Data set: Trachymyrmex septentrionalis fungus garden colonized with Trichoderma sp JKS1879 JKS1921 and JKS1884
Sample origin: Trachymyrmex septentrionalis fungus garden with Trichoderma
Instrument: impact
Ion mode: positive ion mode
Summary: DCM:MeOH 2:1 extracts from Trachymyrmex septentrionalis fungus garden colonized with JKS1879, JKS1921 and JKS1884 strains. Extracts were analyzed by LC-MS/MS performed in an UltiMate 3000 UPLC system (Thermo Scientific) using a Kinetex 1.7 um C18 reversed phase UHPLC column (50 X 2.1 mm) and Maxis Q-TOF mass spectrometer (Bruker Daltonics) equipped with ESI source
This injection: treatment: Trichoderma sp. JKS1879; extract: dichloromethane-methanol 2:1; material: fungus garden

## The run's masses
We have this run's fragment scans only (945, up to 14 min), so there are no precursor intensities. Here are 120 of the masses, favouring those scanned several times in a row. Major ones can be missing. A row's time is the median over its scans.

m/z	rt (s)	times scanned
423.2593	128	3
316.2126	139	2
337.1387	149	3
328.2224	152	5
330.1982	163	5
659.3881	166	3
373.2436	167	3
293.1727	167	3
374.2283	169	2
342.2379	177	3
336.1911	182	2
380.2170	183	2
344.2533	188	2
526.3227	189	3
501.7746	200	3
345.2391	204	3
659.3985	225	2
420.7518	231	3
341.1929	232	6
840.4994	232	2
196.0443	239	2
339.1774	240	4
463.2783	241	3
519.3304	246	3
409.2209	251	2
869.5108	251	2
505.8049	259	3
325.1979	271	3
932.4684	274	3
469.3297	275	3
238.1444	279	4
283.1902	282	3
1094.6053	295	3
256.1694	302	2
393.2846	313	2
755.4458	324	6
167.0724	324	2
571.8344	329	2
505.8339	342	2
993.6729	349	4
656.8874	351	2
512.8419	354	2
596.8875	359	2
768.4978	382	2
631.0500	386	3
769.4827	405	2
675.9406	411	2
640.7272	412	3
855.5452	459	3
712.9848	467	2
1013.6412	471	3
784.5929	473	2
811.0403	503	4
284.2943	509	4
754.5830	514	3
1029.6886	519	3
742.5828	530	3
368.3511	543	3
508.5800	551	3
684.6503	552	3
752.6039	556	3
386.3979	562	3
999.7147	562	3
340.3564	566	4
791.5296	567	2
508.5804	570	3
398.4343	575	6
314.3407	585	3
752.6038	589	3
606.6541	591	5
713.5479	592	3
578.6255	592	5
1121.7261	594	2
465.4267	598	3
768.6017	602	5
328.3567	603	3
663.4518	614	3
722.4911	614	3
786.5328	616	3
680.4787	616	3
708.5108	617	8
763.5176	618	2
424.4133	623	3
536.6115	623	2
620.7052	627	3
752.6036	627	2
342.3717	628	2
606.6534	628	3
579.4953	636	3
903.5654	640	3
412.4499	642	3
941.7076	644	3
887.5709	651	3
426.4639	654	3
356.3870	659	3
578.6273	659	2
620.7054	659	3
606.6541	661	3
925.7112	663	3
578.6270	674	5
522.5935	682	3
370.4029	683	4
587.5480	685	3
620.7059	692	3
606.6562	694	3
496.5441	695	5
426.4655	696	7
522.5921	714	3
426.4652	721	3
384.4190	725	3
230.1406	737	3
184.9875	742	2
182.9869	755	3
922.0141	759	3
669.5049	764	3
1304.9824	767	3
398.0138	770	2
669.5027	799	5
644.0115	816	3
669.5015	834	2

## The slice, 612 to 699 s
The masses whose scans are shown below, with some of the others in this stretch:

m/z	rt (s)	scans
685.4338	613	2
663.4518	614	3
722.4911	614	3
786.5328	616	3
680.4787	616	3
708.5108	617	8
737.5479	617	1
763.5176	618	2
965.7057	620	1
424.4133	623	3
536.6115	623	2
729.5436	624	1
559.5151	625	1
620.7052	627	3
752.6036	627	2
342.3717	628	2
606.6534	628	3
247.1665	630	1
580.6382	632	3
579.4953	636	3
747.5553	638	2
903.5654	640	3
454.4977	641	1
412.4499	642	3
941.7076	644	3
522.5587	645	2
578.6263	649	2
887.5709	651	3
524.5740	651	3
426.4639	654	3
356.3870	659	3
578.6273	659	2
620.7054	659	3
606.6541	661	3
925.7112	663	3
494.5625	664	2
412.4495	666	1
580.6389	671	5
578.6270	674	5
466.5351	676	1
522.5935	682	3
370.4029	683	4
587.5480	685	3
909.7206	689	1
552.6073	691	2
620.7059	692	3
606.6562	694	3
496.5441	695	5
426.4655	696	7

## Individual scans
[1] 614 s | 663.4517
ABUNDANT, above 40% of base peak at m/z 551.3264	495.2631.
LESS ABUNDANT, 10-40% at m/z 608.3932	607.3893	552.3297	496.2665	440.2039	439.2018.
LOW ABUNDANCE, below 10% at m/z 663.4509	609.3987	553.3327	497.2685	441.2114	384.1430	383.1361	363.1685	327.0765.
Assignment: Best ion formula, uncertain: C42H64O4P+. This ion alone may not settle the call.

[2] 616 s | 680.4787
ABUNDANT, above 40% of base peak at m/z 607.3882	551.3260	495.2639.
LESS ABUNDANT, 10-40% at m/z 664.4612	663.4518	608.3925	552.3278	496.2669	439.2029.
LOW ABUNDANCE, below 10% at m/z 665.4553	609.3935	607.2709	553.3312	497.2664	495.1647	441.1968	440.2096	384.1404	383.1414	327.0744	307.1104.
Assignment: Best ion formula, uncertain: C42H67NO4P+.

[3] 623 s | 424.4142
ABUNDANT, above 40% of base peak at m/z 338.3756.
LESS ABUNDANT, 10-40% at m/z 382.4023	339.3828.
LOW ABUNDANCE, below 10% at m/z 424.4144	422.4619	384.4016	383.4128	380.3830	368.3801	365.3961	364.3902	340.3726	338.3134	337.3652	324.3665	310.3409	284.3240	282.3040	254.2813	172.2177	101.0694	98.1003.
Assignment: Best ion formula, uncertain: C27H54NO2+. This scan alone may not settle the call.

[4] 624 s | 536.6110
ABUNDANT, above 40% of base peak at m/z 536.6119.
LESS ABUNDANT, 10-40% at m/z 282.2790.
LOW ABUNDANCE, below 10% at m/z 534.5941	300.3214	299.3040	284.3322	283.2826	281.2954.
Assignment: Best ion formula, uncertain: C37H78N+.

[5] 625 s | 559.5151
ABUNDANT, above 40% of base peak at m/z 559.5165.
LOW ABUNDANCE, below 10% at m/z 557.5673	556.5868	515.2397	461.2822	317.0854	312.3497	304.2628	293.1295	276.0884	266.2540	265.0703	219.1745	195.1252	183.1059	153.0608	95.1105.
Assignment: The ion is C34H68N2NaO2+. This ion alone may not settle the call.

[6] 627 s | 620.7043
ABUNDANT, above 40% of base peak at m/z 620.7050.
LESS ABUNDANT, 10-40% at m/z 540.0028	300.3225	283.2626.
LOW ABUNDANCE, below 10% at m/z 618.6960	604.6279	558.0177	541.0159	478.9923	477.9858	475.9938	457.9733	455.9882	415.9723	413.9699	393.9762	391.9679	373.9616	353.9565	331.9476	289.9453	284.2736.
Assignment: Likely inorganic or metal-containing ion. This scan alone may not settle the call. (p = 0.78)

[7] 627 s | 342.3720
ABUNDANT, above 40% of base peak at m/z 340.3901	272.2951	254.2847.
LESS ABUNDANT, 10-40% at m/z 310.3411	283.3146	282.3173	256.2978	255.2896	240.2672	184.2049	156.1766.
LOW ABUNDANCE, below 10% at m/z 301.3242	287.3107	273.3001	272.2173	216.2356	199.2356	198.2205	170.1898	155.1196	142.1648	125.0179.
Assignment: No formula scored well. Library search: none.

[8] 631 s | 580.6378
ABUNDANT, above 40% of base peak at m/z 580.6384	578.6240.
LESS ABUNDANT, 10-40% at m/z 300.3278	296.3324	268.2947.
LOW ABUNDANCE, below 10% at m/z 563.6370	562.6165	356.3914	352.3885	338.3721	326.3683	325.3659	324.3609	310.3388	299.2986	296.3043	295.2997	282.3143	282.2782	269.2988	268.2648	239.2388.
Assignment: Best ion formula, uncertain: C39H82NO+. This scan alone may not settle the call.

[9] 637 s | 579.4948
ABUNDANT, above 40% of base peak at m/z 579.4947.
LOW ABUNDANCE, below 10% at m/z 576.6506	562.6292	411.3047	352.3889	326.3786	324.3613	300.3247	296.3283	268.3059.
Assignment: Best ion formula, uncertain: C34H68NaO5+. This ion alone may not settle the call.

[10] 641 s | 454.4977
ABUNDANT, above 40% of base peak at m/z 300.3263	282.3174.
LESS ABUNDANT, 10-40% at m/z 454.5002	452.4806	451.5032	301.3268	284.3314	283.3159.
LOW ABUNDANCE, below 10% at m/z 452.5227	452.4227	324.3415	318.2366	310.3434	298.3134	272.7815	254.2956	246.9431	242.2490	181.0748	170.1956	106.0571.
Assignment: Best ion formula, uncertain: C30H64NO+. This scan alone may not settle the call. (p = 0.78).
Annotated peaks:
242.2490 C15H32NO+
282.3174 C19H40N+
284.3314 C19H42N+
298.3134 C19H40NO+
300.3263 C19H42NO+
454.5002 C30H64NO+ precursor

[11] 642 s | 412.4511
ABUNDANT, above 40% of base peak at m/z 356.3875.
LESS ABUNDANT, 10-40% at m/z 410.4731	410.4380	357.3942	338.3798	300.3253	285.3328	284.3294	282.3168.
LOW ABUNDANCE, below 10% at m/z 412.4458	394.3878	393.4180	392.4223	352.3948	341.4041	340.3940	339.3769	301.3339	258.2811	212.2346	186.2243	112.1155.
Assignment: Best ion formula, uncertain: C27H58NO+. This scan alone may not settle the call.

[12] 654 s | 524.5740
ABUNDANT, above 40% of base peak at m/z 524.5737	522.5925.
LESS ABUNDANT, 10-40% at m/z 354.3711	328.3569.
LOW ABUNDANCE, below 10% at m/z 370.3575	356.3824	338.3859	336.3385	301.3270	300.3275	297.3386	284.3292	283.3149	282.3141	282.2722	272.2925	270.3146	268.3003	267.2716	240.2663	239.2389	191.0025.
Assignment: Best ion formula, uncertain: C35H74NO+. This scan alone may not settle the call.

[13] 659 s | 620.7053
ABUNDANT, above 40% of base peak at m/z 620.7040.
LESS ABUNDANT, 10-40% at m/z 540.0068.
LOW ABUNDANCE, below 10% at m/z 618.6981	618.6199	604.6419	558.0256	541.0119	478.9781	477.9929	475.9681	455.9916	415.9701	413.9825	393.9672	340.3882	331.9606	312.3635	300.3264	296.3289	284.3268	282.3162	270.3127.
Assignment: Likely inorganic or metal-containing ion. This scan alone may not settle the call. (p = 0.78)

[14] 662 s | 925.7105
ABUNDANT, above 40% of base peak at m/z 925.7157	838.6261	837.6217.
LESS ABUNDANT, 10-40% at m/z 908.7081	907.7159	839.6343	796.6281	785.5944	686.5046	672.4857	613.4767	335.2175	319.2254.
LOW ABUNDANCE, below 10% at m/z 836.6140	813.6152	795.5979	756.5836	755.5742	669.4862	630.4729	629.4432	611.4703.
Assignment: Best ion formula, uncertain: C55H98NaO9+. (p = 0.61).
Annotated peaks:
319.2254 C18H32NaO3+
796.6281 C48H85NaO7+•
837.6217 C50H86NaO8+ loss of C5H12O
908.7081 C55H97NaO8+•
925.7157 C55H98NaO9+ precursor

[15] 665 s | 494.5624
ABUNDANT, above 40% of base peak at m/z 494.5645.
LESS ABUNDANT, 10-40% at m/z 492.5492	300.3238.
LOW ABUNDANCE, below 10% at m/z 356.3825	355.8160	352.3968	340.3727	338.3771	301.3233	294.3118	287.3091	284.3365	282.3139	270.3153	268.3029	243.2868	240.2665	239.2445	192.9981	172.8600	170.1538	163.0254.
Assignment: Best ion formula, uncertain: C34H72N+. This scan alone may not settle the call.

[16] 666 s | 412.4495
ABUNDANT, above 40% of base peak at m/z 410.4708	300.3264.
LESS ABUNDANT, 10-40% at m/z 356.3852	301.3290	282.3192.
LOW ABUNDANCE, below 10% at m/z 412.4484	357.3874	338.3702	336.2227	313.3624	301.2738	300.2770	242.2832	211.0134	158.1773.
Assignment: Best ion formula, uncertain: C27H58NO+. This scan alone may not settle the call.

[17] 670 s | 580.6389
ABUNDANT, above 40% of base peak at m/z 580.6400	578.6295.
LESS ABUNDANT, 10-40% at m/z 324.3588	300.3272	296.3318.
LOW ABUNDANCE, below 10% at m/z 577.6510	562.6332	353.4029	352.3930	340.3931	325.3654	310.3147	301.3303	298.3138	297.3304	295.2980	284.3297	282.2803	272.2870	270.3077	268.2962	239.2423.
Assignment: Best ion formula, uncertain: C39H82NO+.

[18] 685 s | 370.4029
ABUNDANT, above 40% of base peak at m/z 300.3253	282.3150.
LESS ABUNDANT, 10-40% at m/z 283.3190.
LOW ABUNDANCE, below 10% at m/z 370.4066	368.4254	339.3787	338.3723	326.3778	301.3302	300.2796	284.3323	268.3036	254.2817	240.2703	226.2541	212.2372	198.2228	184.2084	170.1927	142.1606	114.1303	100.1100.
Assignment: Best ion formula, uncertain: C24H52NO+. This scan alone may not settle the call. (p = 0.79).
Annotated peaks:
240.2703 C16H34N+
282.3150 C19H40N+ loss of C5H12O
284.3323 C19H42N+ loss of C5H10O
370.4066 C24H52NO+ precursor

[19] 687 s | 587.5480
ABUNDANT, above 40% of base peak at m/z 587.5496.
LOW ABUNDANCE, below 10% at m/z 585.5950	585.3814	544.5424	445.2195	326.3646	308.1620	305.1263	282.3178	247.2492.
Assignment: The ion is C36H72N2NaO2+. This ion alone may not settle the call.

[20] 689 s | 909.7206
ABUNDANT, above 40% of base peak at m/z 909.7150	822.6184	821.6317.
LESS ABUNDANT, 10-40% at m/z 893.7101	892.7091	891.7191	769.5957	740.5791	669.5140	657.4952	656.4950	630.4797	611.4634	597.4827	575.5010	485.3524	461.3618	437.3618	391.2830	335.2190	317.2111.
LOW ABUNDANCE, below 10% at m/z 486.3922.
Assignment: Best ion formula, uncertain: C55H98NaO8+.
Annotated peaks:
335.2190 C18H32NaO4+
391.2830 C22H40NaO4+
485.3524 C27H49O7+
575.5010 C35H68NaO4+
611.4634 C37H64NaO5+
769.5957 C46H82NaO7+
821.6317 C50H86NaO7+ loss of C5H12O
909.7150 C55H98NaO8+ precursor

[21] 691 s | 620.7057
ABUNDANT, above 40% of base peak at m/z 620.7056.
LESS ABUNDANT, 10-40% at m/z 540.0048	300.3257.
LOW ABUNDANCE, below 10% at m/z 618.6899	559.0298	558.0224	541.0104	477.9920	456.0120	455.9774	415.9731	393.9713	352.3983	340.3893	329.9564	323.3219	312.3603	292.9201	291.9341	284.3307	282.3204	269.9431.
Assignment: Likely inorganic or metal-containing ion. This scan alone may not settle the call. (p = 0.67)

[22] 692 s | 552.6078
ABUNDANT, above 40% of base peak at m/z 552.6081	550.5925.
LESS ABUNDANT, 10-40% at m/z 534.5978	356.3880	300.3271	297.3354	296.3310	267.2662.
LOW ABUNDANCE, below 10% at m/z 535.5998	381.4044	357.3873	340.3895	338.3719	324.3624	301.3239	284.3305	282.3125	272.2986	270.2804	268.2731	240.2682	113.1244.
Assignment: Best ion formula, uncertain: C37H78NO+.

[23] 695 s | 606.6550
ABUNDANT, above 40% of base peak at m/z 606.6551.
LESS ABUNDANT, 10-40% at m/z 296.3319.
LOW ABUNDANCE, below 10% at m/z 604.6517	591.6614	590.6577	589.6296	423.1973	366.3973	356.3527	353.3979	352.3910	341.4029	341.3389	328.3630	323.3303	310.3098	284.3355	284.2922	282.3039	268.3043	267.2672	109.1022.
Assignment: Neutral losses: NH3 to 589.6296. Small ions: 109.1022 C8H13+. No formula scored well. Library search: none.

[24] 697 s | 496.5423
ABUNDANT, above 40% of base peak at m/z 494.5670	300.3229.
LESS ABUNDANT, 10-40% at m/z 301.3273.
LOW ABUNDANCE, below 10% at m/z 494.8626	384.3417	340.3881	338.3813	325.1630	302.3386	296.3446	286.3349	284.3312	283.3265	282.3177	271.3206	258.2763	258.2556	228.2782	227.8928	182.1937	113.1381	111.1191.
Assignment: Best ion formula, uncertain: C33H70NO+. This scan alone may not settle the call. Much of the strong signal is not assigned to this ion.

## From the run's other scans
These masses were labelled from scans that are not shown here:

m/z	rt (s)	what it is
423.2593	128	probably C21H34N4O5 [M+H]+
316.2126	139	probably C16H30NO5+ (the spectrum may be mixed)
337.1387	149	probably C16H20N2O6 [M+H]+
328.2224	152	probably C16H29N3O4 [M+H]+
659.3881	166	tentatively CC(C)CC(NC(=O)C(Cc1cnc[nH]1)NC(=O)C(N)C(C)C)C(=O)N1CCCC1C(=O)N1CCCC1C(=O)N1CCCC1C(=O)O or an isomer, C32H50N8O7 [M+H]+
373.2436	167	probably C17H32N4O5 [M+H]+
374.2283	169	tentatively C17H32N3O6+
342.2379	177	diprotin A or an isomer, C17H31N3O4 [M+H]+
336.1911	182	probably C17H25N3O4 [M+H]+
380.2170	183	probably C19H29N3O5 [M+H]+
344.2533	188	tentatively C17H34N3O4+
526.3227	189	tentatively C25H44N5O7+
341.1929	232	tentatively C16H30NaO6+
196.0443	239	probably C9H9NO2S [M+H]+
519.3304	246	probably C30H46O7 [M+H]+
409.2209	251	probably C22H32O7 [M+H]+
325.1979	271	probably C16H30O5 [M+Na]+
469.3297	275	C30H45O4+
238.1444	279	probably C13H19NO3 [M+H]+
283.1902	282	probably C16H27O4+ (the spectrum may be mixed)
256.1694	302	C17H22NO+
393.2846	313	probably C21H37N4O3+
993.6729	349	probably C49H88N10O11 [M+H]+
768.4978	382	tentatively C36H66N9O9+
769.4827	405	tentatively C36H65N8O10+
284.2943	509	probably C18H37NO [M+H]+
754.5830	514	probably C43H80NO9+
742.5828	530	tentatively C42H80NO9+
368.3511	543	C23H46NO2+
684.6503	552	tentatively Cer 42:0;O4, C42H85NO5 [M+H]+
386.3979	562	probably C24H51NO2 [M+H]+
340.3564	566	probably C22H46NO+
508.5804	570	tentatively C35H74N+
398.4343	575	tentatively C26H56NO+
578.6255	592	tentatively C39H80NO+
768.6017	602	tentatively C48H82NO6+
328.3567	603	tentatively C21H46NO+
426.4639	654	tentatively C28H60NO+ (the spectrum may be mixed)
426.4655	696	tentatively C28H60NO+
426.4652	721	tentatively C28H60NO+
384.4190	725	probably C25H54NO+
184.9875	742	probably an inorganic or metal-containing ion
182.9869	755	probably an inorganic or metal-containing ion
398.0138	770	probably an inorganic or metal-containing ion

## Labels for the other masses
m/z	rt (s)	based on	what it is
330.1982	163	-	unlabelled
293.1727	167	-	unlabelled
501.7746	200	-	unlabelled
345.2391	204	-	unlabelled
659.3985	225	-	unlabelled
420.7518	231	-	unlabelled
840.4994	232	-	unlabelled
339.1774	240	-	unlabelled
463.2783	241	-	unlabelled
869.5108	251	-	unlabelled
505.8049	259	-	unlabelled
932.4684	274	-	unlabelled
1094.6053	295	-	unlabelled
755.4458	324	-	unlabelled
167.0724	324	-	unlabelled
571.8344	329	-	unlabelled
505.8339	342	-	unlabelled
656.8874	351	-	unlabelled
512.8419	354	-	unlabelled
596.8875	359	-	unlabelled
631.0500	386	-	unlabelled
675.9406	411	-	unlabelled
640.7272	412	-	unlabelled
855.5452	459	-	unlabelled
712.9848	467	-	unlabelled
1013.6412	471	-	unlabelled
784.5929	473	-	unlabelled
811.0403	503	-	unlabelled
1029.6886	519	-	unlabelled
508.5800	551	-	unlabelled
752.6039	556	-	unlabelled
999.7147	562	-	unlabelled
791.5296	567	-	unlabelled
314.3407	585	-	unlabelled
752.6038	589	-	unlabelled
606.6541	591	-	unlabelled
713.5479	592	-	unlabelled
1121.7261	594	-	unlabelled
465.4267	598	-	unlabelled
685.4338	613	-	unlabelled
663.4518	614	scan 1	tentatively C42H64O4P+
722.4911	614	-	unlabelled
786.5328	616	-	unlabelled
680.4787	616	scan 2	tentatively C42H67NO4P+
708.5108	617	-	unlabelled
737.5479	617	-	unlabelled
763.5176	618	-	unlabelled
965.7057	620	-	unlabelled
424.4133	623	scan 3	tentatively C27H54NO2+
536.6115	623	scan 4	tentatively C37H78N+
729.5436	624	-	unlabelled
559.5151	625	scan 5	probably C34H68N2NaO2+
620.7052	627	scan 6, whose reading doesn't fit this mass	unlabelled
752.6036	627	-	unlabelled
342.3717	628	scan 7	unlabelled
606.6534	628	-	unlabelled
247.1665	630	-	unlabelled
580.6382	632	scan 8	tentatively C39H82NO+
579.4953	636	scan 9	tentatively C34H68NaO5+
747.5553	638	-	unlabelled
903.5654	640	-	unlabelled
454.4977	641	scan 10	tentatively C30H64NO+
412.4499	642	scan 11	tentatively C27H58NO+
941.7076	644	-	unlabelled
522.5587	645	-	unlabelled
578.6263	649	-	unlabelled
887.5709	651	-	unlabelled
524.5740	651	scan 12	tentatively C35H74NO+
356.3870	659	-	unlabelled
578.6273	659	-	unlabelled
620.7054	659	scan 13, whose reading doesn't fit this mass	unlabelled
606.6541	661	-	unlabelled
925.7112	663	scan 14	tentatively C55H98NaO9+
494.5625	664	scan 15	tentatively C34H72N+
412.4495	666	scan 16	tentatively C27H58NO+
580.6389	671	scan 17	tentatively C39H82NO+
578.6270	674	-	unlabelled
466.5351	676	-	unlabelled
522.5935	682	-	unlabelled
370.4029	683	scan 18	tentatively C24H52NO+
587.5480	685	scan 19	probably C36H72N2NaO2+
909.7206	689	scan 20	tentatively C55H98NaO8+
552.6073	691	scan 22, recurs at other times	tentatively C37H78NO+ (perhaps background, or a peak's tail)
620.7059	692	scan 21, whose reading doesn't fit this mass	unlabelled
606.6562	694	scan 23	unlabelled
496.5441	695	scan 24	tentatively C33H70NO+ (the spectrum may be mixed)
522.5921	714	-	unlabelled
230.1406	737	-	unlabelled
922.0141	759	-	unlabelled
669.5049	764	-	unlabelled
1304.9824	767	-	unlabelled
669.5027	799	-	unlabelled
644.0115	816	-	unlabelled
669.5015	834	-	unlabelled